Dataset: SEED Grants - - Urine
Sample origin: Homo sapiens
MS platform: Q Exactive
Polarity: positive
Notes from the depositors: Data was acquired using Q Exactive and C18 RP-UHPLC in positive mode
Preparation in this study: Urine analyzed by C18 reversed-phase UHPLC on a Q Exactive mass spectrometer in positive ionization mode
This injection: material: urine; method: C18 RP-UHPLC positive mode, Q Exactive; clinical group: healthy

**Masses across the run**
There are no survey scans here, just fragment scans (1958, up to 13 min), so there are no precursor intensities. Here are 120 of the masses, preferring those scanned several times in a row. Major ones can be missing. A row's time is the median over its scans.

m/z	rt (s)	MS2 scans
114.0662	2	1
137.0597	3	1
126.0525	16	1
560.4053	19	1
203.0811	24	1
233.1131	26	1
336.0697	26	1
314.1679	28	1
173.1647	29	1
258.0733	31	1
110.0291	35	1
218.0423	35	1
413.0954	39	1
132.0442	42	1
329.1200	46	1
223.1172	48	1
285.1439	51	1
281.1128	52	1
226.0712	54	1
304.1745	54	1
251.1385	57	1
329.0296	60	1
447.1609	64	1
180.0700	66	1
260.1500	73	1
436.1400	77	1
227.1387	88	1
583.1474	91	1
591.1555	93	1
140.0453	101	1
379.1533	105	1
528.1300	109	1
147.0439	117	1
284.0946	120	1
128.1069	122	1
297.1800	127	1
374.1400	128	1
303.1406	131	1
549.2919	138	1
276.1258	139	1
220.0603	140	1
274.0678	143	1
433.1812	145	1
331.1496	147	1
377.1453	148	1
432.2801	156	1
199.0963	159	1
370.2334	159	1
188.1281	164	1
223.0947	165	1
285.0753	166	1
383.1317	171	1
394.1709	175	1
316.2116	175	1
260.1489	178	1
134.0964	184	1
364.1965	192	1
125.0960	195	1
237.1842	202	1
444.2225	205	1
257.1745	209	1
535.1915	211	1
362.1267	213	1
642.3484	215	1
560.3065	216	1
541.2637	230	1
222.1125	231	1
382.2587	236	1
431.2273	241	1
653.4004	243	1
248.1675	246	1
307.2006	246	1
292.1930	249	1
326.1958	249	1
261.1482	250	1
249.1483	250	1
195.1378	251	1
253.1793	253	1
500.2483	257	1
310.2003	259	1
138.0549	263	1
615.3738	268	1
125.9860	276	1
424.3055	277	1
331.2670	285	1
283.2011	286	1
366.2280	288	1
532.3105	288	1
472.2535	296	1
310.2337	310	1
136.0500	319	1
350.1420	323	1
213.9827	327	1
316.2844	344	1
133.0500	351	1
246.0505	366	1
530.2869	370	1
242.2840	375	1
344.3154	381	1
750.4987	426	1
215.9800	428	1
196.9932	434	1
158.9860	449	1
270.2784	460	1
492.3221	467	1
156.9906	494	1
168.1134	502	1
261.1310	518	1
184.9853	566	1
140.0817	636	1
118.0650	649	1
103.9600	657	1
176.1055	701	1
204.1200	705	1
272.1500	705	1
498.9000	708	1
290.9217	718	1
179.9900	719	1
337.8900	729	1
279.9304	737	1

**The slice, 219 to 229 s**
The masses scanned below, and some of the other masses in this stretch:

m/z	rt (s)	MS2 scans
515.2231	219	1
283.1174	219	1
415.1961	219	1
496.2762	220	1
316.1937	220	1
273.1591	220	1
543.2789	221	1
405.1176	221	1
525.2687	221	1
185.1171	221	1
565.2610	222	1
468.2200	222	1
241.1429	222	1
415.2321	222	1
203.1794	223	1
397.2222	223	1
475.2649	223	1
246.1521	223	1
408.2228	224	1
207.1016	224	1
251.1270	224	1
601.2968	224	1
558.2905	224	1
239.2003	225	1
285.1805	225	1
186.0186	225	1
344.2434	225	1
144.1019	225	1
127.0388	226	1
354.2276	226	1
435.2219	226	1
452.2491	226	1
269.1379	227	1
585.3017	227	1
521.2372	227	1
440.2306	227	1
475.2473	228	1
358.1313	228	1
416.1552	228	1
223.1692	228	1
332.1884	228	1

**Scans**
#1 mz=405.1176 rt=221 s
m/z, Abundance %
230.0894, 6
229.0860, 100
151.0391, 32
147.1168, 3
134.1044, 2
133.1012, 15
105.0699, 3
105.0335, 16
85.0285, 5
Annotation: C20H21O9+; most likely C20H20O9 as [M+H]+. No structure assigned.
Candidates for C20H20O9 [M+H]+, with the chance of each: 0.20 COc1ccc(C(=O)c2ccccc2)c(OC2OC(C(=O)O)C(O)C(O)C2O)c1 (in silico); 0.80 none of these
Annotated peaks: 85.0285 C4H5O2+; 105.0335 C7H5O+; 133.1012 C10H13+; 151.0391 C8H7O3+; 229.0860 C14H13O3+ (C6H8O6 lost)

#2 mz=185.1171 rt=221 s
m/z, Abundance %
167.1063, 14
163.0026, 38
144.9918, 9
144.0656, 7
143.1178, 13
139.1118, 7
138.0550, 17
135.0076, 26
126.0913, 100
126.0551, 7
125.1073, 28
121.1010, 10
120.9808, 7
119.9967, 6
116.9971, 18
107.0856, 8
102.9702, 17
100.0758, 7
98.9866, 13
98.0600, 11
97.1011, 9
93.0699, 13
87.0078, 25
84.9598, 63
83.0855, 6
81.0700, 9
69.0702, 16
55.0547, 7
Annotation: Ion formula probably C10H17O3+. Much of the strong signal is not assigned to this ion.

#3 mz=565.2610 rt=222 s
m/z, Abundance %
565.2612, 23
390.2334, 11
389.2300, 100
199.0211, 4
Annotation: C27H42NaO11+; most likely C27H42O11 as [M+Na]+. No structure assigned. Class: Steroids and steroid derivatives.
Candidates for C27H42O11 [M+Na]+, with the chance of each: 0.21 Cortolone-3-glucuronide, CC12CC(OC3OC(C(=O)O)C(O)C(O)C3O)CCC1CCC1C2C(=O)CC2(C)C1CCC2(O)C(O)CO; 0.11 CC12CCC(O)CC1CCC1C2C(O)CC2(C)C1CCC2(O)C(=O)COC1OC(C(=O)O)C(O)C(O)C1O; 0.08 CC12CCC(OC3OC(C(=O)O)C(O)C(O)C3O)CC1CCC1C2C(O)CC2(C)C1CCC2(O)C(=O)CO; 0.05 CC12CC(=O)C(OC3OC(C(=O)O)C(O)C(O)C3O)CC1CCC1C2C(O)CC2(C)C1CCC2(O)CCO; 0.55 none of these
Annotated peaks: 199.0211 C6H8NaO6+; 389.2300 C21H34NaO5+ (C6H8O6 lost); 565.2612 C27H42NaO11+ (precursor)

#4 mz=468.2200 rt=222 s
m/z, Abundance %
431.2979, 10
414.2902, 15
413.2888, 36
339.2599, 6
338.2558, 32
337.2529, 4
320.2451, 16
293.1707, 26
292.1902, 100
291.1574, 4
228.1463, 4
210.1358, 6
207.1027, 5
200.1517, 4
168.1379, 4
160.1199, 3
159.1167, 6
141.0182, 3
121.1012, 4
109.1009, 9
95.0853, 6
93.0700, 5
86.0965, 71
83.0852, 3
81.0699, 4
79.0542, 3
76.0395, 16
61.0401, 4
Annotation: Small ions: 159.1167 C12H15+, 109.1009 C8H13+, 95.0853 C7H11+, 93.0700 C7H9+, 86.0965 C5H12N+, 76.0395 C2H6NO2+. Commonly read as 86.0965 (leucine or isoleucine immonium), though other structures fit.

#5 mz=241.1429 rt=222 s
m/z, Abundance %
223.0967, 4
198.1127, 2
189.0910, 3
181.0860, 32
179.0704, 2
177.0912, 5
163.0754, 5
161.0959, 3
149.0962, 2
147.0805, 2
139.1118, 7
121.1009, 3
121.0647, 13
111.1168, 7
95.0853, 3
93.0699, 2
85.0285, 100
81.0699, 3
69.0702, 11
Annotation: C13H21O4+; most likely C13H20O4 as [M+H]+. No structure assigned.
Annotated peaks: 69.0702 C5H9+ (C8H12O4 lost); 85.0285 C4H5O2+ (C9H16O2 lost); 111.1168 C8H15+ (C5H6O4 lost); 121.0647 C8H9O+ (C5H12O3 lost); 139.1118 C9H15O+ (C4H6O3 lost); 163.0754 C10H11O2+; 177.0912 C11H13O2+; 181.0860 C10H13O3+ (C3H8O lost)

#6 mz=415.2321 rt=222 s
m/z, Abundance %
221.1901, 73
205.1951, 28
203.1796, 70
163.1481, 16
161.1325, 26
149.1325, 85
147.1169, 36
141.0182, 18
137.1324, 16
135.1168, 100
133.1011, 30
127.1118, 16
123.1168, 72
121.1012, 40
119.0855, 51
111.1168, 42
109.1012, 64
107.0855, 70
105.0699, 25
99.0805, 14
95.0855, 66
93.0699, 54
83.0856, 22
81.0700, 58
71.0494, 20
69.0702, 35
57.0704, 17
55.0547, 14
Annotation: Ion formula C21H35O8+; adduct and structure open.
Annotated peaks: 55.0547 C4H7+; 57.0704 C4H9+; 69.0702 C5H9+; 71.0494 C4H7O+; 81.0700 C6H9+; 83.0856 C6H11+; 93.0699 C7H9+; 95.0855 C7H11+; 99.0805 C6H11O+; 105.0699 C8H9+; 107.0855 C8H11+; 109.1012 C8H13+; 111.1168 C8H15+; 119.0855 C9H11+; 121.1012 C9H13+; 123.1168 C9H15+; 127.1118 C8H15O+; 133.1011 C10H13+; 135.1168 C10H15+; 137.1324 C10H17+; 141.0182 C6H5O4+; 147.1169 C11H15+; 149.1325 C11H17+; 161.1325 C12H17+; 163.1481 C12H19+; 203.1796 C15H23+; 205.1951 C15H25+; 221.1901 C15H25O+ (C6H10O7 lost)

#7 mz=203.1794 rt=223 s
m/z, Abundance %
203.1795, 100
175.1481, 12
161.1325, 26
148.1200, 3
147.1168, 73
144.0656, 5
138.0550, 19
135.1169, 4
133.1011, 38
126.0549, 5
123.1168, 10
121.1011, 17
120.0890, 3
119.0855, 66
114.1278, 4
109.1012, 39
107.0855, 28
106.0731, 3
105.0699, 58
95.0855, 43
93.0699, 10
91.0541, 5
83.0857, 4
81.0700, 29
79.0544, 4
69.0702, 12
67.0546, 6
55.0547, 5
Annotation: Ion formula C15H23+; adduct and structure open.
Annotated peaks: 55.0547 C4H7+ (C11H16 lost); 67.0546 C5H7+ (C10H16 lost); 69.0702 C5H9+ (C10H14 lost); 79.0544 C6H7+ (C9H16 lost); 81.0700 C6H9+ (C9H14 lost); 83.0857 C6H11+ (C9H12 lost); 91.0541 C7H7+ (C8H16 lost); 93.0699 C7H9+ (C8H14 lost); 95.0855 C7H11+ (C8H12 lost); 105.0699 C8H9+ (C7H14 lost); 107.0855 C8H11+ (C7H12 lost); 109.1012 C8H13+ (C7H10 lost); 119.0855 C9H11+ (C6H12 lost); 121.1011 C9H13+ (C6H10 lost); 123.1168 C9H15+ (C6H8 lost); 133.1011 C10H13+ (C5H10 lost); 135.1169 C10H15+ (C5H8 lost); 147.1168 C11H15+ (C4H8 lost); 161.1325 C12H17+ (C3H6 lost); 175.1481 C13H19+ (C2H4 lost); 203.1795 C15H23+ (precursor)

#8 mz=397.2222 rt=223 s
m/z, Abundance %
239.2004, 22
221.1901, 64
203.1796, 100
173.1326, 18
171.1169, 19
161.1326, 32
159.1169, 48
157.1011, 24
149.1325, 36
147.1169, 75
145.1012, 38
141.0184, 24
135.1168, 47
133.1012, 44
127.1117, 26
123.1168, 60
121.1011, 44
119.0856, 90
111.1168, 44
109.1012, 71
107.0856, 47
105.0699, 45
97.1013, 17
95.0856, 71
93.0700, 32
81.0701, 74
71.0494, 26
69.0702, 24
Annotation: Ion formula C21H33O7+; adduct and structure open.
Annotated peaks: 69.0702 C5H9+; 71.0494 C4H7O+; 81.0701 C6H9+; 93.0700 C7H9+; 95.0856 C7H11+; 97.1013 C7H13+; 105.0699 C8H9+; 107.0856 C8H11+; 109.1012 C8H13+; 111.1168 C8H15+; 119.0856 C9H11+; 121.1011 C9H13+; 123.1168 C9H15+; 127.1117 C8H15O+; 133.1012 C10H13+; 135.1168 C10H15+; 141.0184 C6H5O4+; 145.1012 C11H13+; 147.1169 C11H15+; 149.1325 C11H17+; 157.1011 C12H13+; 159.1169 C12H15+; 161.1326 C12H17+; 171.1169 C13H15+; 173.1326 C13H17+; 203.1796 C15H23+ (C6H10O7 lost); 221.1901 C15H25O+ (C6H8O6 lost); 239.2004 C15H27O2+ (C6H6O5 lost)

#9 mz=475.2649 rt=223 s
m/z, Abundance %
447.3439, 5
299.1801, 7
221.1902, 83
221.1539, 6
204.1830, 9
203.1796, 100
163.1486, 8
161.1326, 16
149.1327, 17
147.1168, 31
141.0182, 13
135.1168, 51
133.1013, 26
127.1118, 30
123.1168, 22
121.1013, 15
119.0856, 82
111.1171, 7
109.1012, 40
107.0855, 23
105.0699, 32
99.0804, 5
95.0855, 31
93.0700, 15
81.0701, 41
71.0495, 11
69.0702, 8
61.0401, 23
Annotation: Ranked ion formulas (unconfirmed): C22H39N2O9+ 0.59. If C22H39N2O9+: assigned ions: 299.1801 C11H27N2O7+, 221.1902 C15H25O+, 221.1539 C14H21O2+, 203.1796 C15H23+, 163.1486 C12H19+, 161.1326 C12H17+, 149.1327 C11H17+, 147.1168 C11H15+, 141.0182 C6H5O4+, 135.1168 C10H15+, 133.1013 C10H13+, 127.1118 C8H15O+, 123.1168 C9H15+, 121.1013 C9H13+, 119.0856 C9H11+, 111.1171 C8H15+, 109.1012 C8H13+, 107.0855 C8H11+, 105.0699 C8H9+, 99.0804 C6H11O+, 95.0855 C7H11+, 93.0700 C7H9+, 81.0701 C6H9+, 71.0495 C4H7O+, 69.0702 C5H9+.

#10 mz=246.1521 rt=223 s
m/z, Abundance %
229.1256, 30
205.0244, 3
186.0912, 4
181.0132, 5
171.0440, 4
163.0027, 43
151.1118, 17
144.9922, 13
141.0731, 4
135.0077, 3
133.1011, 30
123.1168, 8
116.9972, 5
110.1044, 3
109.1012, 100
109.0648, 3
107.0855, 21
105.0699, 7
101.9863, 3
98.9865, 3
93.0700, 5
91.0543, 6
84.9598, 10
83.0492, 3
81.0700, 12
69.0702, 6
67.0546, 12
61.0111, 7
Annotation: C12H24NO2S+; most likely C12H20O2S as [M+NH4]+. No structure assigned.
Annotated peaks: 61.0111 C2H5S+ (C10H19NO2 lost); 67.0546 C5H7+ (C7H17NO2S lost); 69.0702 C5H9+ (C7H15NO2S lost); 81.0700 C6H9+ (C6H15NO2S lost); 91.0543 C7H7+; 93.0700 C7H9+; 105.0699 C8H9+; 107.0855 C8H11+; 109.1012 C8H13+ (C4H11NO2S lost); 123.1168 C9H15+ (C3H9NO2S lost); 133.1011 C10H13+; 141.0731 C8H13S+ (C4H11NO2 lost); 151.1118 C10H15O+; 229.1256 C12H21O2S+ (NH3 lost)

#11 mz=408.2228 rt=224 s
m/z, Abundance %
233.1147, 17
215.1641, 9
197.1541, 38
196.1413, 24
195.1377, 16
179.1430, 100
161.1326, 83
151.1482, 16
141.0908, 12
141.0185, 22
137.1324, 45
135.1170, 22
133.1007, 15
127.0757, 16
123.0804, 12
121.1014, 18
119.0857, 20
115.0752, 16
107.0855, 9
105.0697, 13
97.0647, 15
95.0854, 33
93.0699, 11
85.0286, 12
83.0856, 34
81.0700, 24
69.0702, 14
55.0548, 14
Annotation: C18H34NO9+; most likely C18H30O9 as [M+NH4]+. No structure assigned.
Annotated peaks: 55.0548 C4H7+; 69.0702 C5H9+; 81.0700 C6H9+; 83.0856 C6H11+; 85.0286 C4H5O2+; 93.0699 C7H9+; 95.0854 C7H11+; 97.0647 C6H9O+; 105.0697 C8H9+; 107.0855 C8H11+; 115.0752 C6H11O2+; 119.0857 C9H11+; 121.1014 C9H13+; 123.0804 C8H11O+; 127.0757 C7H11O2+; 133.1007 C10H13+; 135.1170 C10H15+; 137.1324 C10H17+; 141.0185 C6H5O4+; 141.0908 C8H13O2+; 151.1482 C11H19+; 161.1326 C12H17+; 179.1430 C12H19O+; 195.1377 C12H19O2+; 197.1541 C12H21O2+; 215.1641 C12H23O3+ (C6H11NO6 lost)

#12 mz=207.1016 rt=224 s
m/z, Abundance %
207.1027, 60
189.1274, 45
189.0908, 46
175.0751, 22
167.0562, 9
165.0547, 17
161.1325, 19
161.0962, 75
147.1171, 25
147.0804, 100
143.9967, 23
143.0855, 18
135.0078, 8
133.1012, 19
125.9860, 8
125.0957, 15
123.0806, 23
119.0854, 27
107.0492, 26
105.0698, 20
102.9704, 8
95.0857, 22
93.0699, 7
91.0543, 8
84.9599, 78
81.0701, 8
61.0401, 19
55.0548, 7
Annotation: Ion formula C12H15O3+; adduct and structure open.
Annotated peaks: 55.0548 C4H7+ (C8H8O3 lost); 81.0701 C6H9+ (C6H6O3 lost); 91.0543 C7H7+ (C5H8O3 lost); 93.0699 C7H9+ (C5H6O3 lost); 95.0857 C7H11+ (C5H4O3 lost); 105.0698 C8H9+ (C4H6O3 lost); 107.0492 C7H7O+ (C5H8O2 lost); 119.0854 C9H11+ (C3H4O3 lost); 123.0806 C8H11O+ (C4H4O2 lost); 125.0957 C8H13O+ (C4H2O2 lost); 133.1012 C10H13+ (C2H2O3 lost); 143.0855 C11H11+ (CH2O2 + H2O lost); 147.0804 C10H11O+ (C2H4O2 lost); 161.0962 C11H13O+ (CH2O2 lost); 165.0547 C9H9O3+ (C3H6 lost); 175.0751 C11H11O2+ (CH4O lost); 189.0908 C12H13O2+ (H2O lost); 207.1027 C12H15O3+ (precursor)

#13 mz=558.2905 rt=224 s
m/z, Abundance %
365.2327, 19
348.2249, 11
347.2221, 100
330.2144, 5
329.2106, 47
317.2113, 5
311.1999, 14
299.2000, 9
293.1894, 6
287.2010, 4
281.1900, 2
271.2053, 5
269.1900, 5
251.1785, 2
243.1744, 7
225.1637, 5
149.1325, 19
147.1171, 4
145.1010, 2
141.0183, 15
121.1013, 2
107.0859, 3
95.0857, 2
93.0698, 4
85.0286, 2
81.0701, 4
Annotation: C27H44NO11+; most likely C27H40O11 as [M+NH4]+. No structure assigned. Class: Steroids and steroid derivatives.
Candidates for C27H40O11 [M+NH4]+, with the chance of each: 0.30 CC12CCC(OC3OC(C(=O)O)C(O)C(O)C3O)CC1CCC1C2C(=O)CC2(C)C1CCC2(O)C(=O)CO; 0.19 CC12CCC(O)CC1CCC1C2C(=O)CC2(C)C1CCC2(O)C(=O)COC1OC(C(=O)O)C(O)C(O)C1O; 0.51 none of these
Annotated peaks: 81.0701 C6H9+; 141.0183 C6H5O4+; 147.1171 C11H15+; 149.1325 C11H17+; 225.1637 C17H21+; 243.1744 C17H23O+; 269.1900 C19H25O+; 271.2053 C19H27O+; 287.2010 C19H27O2+; 293.1894 C21H25O+; 299.2000 C20H27O2+; 317.2113 C20H29O3+; 329.2106 C21H29O3+; 347.2221 C21H31O4+; 365.2327 C21H33O5+ (C6H11NO6 lost)

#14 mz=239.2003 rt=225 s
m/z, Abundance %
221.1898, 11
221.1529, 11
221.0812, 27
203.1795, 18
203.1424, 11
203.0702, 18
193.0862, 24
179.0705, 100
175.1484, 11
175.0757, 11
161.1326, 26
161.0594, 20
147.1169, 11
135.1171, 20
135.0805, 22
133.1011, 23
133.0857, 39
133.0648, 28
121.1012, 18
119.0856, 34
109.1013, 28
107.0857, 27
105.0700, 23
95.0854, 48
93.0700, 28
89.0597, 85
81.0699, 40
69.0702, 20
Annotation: C15H27O2+; most likely C15H26O2 as [M+H]+. No structure assigned.
Annotated peaks: 69.0702 C5H9+ (C10H18O2 lost); 81.0699 C6H9+ (C9H18O2 lost); 93.0700 C7H9+ (C8H18O2 lost); 95.0854 C7H11+ (C8H16O2 lost); 105.0700 C8H9+; 107.0857 C8H11+ (C7H16O2 lost); 109.1013 C8H13+ (C7H14O2 lost); 119.0856 C9H11+; 121.1012 C9H13+ (C6H14O2 lost); 135.1171 C10H15+ (C5H12O2 lost); 161.1326 C12H17+; 175.1484 C13H19+; 203.1795 C15H23+ (2 H2O lost); 221.1898 C15H25O+ (H2O lost)

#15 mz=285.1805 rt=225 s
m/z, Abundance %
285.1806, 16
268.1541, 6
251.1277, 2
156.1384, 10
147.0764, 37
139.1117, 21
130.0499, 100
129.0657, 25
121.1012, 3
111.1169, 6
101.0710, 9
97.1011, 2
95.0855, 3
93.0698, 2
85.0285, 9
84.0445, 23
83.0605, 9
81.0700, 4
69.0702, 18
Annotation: Ion formula C14H25N2O4+; adduct and structure open. Class: Carboxylic acids and derivatives.
Annotated peaks: 69.0702 C5H9+; 83.0605 C4H7N2+; 84.0445 C4H6NO+; 85.0285 C4H5O2+; 101.0710 C4H9N2O+ (C10H16O3 lost); 111.1169 C8H15+ (C6H10N2O4 lost); 129.0657 C5H9N2O2+ (C9H16O2 lost); 130.0499 C5H8NO3+ (C9H17NO lost); 139.1117 C9H15O+ (C5H10N2O3 lost); 147.0764 C5H11N2O3+ (C9H14O lost); 156.1384 C9H18NO+ (C5H7NO3 lost); 268.1541 C14H22NO4+ (NH3 lost); 285.1806 C14H25N2O4+ (precursor)

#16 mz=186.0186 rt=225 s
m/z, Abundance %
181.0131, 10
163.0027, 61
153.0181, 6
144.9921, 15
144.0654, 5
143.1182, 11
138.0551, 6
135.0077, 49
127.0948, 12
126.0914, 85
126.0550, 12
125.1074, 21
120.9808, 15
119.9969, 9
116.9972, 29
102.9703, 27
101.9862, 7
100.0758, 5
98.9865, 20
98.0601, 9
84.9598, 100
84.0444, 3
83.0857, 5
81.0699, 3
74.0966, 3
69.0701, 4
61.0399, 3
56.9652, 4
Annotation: Not annotated.

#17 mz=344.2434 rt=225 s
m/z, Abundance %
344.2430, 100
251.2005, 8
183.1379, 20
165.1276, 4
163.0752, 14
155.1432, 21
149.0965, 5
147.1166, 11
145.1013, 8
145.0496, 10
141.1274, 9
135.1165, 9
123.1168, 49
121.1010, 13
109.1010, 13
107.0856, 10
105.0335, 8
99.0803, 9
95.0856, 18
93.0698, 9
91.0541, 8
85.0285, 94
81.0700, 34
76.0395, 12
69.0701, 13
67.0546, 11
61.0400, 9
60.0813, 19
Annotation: Lipid: CAR 11:1;O (C18H33NO5, [M+H]+). The places of the oxygens and of any double bond are not determined.
Annotated peaks: 60.0813 C3H10N+; 67.0546 C5H7+; 69.0701 C5H9+; 76.0395 C2H6NO2+; 81.0700 C6H9+; 85.0285 C4H5O2+; 91.0541 C7H7+; 93.0698 C7H9+; 95.0856 C7H11+; 99.0803 C6H11O+; 105.0335 C7H5O+; 107.0856 C8H11+; 109.1010 C8H13+; 121.1010 C9H13+; 123.1168 C9H15+; 135.1165 C10H15+; 141.1274 C9H17O+; 145.0496 C6H9O4+ (C12H25NO lost); 145.1013 C11H13+; 147.1166 C11H15+; 149.0965 C10H13O+; 155.1432 C10H19O+ (C8H15NO4 lost); 163.0752 C10H11O2+; 165.1276 C11H17O+ (C7H17NO4 lost); 183.1379 C11H19O2+ (C7H15NO3 lost); 251.2005 C16H27O2+ (C2H7NO3 lost); 344.2430 C18H34NO5+ (precursor)

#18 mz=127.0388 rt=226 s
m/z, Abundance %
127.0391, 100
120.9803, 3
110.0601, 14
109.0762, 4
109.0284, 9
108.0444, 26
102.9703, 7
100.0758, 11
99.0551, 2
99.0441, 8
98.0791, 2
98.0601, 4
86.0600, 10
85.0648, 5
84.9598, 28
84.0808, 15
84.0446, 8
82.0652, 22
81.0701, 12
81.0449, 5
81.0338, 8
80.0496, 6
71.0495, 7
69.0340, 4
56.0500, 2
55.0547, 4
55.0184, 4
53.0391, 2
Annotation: Mass differences fit H2O to 109.0284, CO to 99.0441, CH2O2 to 81.0338. Small ions: 109.0284 C6H5O2+, 99.0441 C5H7O2+, 81.0449 C4H5N2+, 81.0338 C5H5O+, 71.0495 C4H7O+, 69.0340 C4H5O+, 55.0547 C4H7+, 55.0184 C3H3O+, 53.0391 C4H5+.

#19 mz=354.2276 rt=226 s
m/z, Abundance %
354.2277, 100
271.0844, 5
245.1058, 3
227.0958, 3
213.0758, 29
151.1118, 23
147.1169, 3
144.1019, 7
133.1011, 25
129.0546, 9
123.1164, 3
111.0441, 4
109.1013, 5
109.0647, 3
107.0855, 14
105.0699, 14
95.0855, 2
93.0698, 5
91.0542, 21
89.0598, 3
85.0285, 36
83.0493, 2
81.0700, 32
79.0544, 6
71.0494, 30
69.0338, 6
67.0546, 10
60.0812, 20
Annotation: [M+H]+ of CAR 12:3;O, C19H31NO5 (rule-based lipid annotation).
Annotated peaks: 60.0812 C3H10N+; 67.0546 C5H7+; 69.0338 C4H5O+; 71.0494 C4H7O+; 79.0544 C6H7+; 81.0700 C6H9+; 83.0493 C5H7O+; 85.0285 C4H5O2+; 91.0542 C7H7+; 93.0698 C7H9+; 95.0855 C7H11+; 105.0699 C8H9+; 107.0855 C8H11+; 109.0647 C7H9O+; 109.1013 C8H13+; 111.0441 C6H7O2+; 123.1164 C9H15+; 129.0546 C6H9O3+; 133.1011 C10H13+; 144.1019 C7H14NO2+; 147.1169 C11H15+; 151.1118 C10H15O+; 213.0758 C10H13O5+ (C9H19N lost); 354.2277 C19H32NO5+ (precursor)

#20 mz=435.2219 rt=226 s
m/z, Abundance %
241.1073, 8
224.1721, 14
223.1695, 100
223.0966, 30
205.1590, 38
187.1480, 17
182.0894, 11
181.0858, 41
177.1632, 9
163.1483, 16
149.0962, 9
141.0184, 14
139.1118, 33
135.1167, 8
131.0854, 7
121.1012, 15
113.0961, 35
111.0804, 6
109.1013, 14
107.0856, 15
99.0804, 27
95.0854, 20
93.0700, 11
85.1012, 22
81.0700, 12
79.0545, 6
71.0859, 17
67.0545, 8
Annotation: Ion formula probably C20H35O10+.
Annotated peaks: 67.0545 C5H7+; 71.0859 C5H11+; 79.0545 C6H7+; 81.0700 C6H9+; 85.1012 C6H13+; 93.0700 C7H9+; 95.0854 C7H11+; 99.0804 C6H11O+; 107.0856 C8H11+; 109.1013 C8H13+; 111.0804 C7H11O+; 113.0961 C7H13O+; 121.1012 C9H13+; 131.0854 C10H11+; 135.1167 C10H15+; 139.1118 C9H15O+; 141.0184 C6H5O4+; 149.0962 C10H13O+; 163.1483 C12H19+; 177.1632 C13H21+; 181.0858 C10H13O3+; 187.1480 C14H19+; 205.1590 C14H21O+; 223.0966 C12H15O4+; 223.1695 C14H23O2+; 241.1073 C12H17O5+ (C8H18O5 lost)

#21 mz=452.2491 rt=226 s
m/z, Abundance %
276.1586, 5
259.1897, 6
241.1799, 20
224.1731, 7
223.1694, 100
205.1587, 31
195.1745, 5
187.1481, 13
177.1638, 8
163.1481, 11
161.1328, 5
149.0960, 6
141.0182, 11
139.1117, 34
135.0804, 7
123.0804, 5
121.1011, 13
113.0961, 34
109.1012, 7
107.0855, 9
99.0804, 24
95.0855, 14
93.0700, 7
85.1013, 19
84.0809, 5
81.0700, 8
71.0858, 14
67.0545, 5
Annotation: C20H38NO10+; most likely C20H34O10 as [M+NH4]+. No structure assigned.
Annotated peaks: 67.0545 C5H7+; 71.0858 C5H11+; 81.0700 C6H9+; 85.1013 C6H13+; 93.0700 C7H9+; 95.0855 C7H11+; 99.0804 C6H11O+; 107.0855 C8H11+; 109.1012 C8H13+; 113.0961 C7H13O+; 121.1011 C9H13+; 123.0804 C8H11O+; 135.0804 C9H11O+; 139.1117 C9H15O+; 141.0182 C6H5O4+; 149.0960 C10H13O+; 161.1328 C12H17+; 163.1481 C12H19+; 177.1638 C13H21+; 187.1481 C14H19+; 195.1745 C13H23O+; 205.1587 C14H21O+; 223.1694 C14H23O2+; 241.1799 C14H25O3+; 259.1897 C14H27O4+ (C6H11NO6 lost)

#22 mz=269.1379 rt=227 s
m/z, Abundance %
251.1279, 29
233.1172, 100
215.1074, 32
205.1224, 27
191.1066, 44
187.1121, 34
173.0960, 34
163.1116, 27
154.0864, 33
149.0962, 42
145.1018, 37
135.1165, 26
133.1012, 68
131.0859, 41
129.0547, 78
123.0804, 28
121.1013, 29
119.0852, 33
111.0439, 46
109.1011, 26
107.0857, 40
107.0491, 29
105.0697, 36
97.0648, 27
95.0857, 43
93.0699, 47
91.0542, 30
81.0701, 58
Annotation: Level 3: related to the [M+H]+ ion of Verrucarol, CC1=CC2OC3CC(O)C(C)(C2(CO)CC1)C31CO1, with +O -CH2 (+1.9793 Da). Likely C14H20O5, observed as [M+H]+. The formula is firmer than the structure.
Annotated peaks: 81.0701 C6H9+ (C8H12O5 lost); 91.0542 C7H7+ (C7H14O5 lost); 93.0699 C7H9+ (C7H12O5 lost); 95.0857 C7H11+ (C7H10O5 lost); 97.0648 C6H9O+ (C8H12O4 lost); 105.0697 C8H9+ (C6H12O5 lost); 107.0491 C7H7O+ (C7H14O4 lost); 107.0857 C8H11+ (C6H10O5 lost); 109.1011 C8H13+ (C6H8O5 lost); 111.0439 C6H7O2+ (C8H14O3 lost); 119.0852 C9H11+ (C5H10O5 lost); 121.1013 C9H13+ (C5H8O5 lost); 123.0804 C8H11O+ (C6H10O4 lost); 129.0547 C6H9O3+ (C8H12O2 lost); 131.0859 C10H11+ (C4H10O5 lost); 133.1012 C10H13+ (C4H8O5 lost); 145.1018 C11H13+ (C3H8O5 lost); 149.0962 C10H13O+ (C4H8O4 lost); 163.1116 C11H15O+ (C3H6O4 lost); 173.0960 C12H13O+; 187.1121 C13H15O+; 191.1066 C12H15O2+ (C2H6O3 lost); 205.1224 C13H17O2+ (CH2O2 + H2O lost); 215.1074 C14H15O2+ (3 H2O lost); 233.1172 C14H17O3+ (2 H2O lost); 251.1279 C14H19O4+ (H2O lost)

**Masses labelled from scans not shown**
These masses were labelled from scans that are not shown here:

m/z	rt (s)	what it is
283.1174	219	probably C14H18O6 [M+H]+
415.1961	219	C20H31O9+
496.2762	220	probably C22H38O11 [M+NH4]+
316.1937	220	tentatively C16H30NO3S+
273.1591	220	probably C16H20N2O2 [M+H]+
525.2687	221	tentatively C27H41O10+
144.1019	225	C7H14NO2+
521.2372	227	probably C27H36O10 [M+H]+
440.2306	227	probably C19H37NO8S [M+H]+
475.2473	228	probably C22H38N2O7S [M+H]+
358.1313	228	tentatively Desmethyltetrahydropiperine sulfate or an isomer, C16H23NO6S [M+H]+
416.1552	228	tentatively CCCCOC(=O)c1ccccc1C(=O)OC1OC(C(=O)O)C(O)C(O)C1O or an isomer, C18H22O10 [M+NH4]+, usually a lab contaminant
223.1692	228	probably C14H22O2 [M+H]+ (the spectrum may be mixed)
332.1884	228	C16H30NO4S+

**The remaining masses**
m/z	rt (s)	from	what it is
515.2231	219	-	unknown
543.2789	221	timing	probably [M+H]+ of the molecule that gives 565.2610 (C27H42O11)
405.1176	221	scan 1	probably C20H20O9 [M+H]+
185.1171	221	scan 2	tentatively C10H17O3+ (the spectrum may be mixed)
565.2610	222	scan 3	probably C27H42O11 [M+Na]+
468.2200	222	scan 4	unknown
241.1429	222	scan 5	probably C13H20O4 [M+H]+
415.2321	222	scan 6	C21H35O8+
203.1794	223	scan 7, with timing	probably [M+H-2H2O]+ of the molecule that gives 239.2003 (C15H26O2)
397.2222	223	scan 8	C21H33O7+
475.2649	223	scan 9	unknown
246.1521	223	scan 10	probably C12H20O2S [M+NH4]+
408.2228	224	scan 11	probably C18H30O9 [M+NH4]+
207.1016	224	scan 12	C12H15O3+
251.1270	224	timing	probably [M+H-H2O]+ of the molecule that gives 269.1379 (C14H20O5)
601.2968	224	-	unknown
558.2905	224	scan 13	probably C27H40O11 [M+NH4]+
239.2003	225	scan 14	probably C15H26O2 [M+H]+
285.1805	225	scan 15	C14H25N2O4+
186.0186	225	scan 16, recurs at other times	unknown (perhaps background, or a peak's tail)
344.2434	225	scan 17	CAR 11:1;O, C18H33NO5 [M+H]+
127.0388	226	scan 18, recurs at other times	unknown (perhaps background, or a peak's tail)
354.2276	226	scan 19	CAR 12:3;O, C19H31NO5 [M+H]+
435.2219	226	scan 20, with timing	probably [M+H]+ of the molecule that gives 452.2491 (C20H34O10)
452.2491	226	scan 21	probably C20H34O10 [M+NH4]+
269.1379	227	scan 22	probably C14H20O5 [M+H]+
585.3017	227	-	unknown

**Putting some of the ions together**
- At 222 s, 2 masses probably come from one molecule, C27H42O11: 565.2610 [M+Na]+ and 543.2789 [M+H]+.
- At 225 s, 2 masses probably come from one molecule, C15H26O2: 239.2003 [M+H]+ and 203.1794 [M+H-2H2O]+.
- At 226 s, 2 masses probably come from one molecule, C20H34O10: 452.2491 [M+NH4]+ and 435.2219 [M+H]+.
- At 227 s, 2 masses probably come from one molecule, C14H20O5: 269.1379 [M+H]+ and 251.1270 [M+H-H2O]+.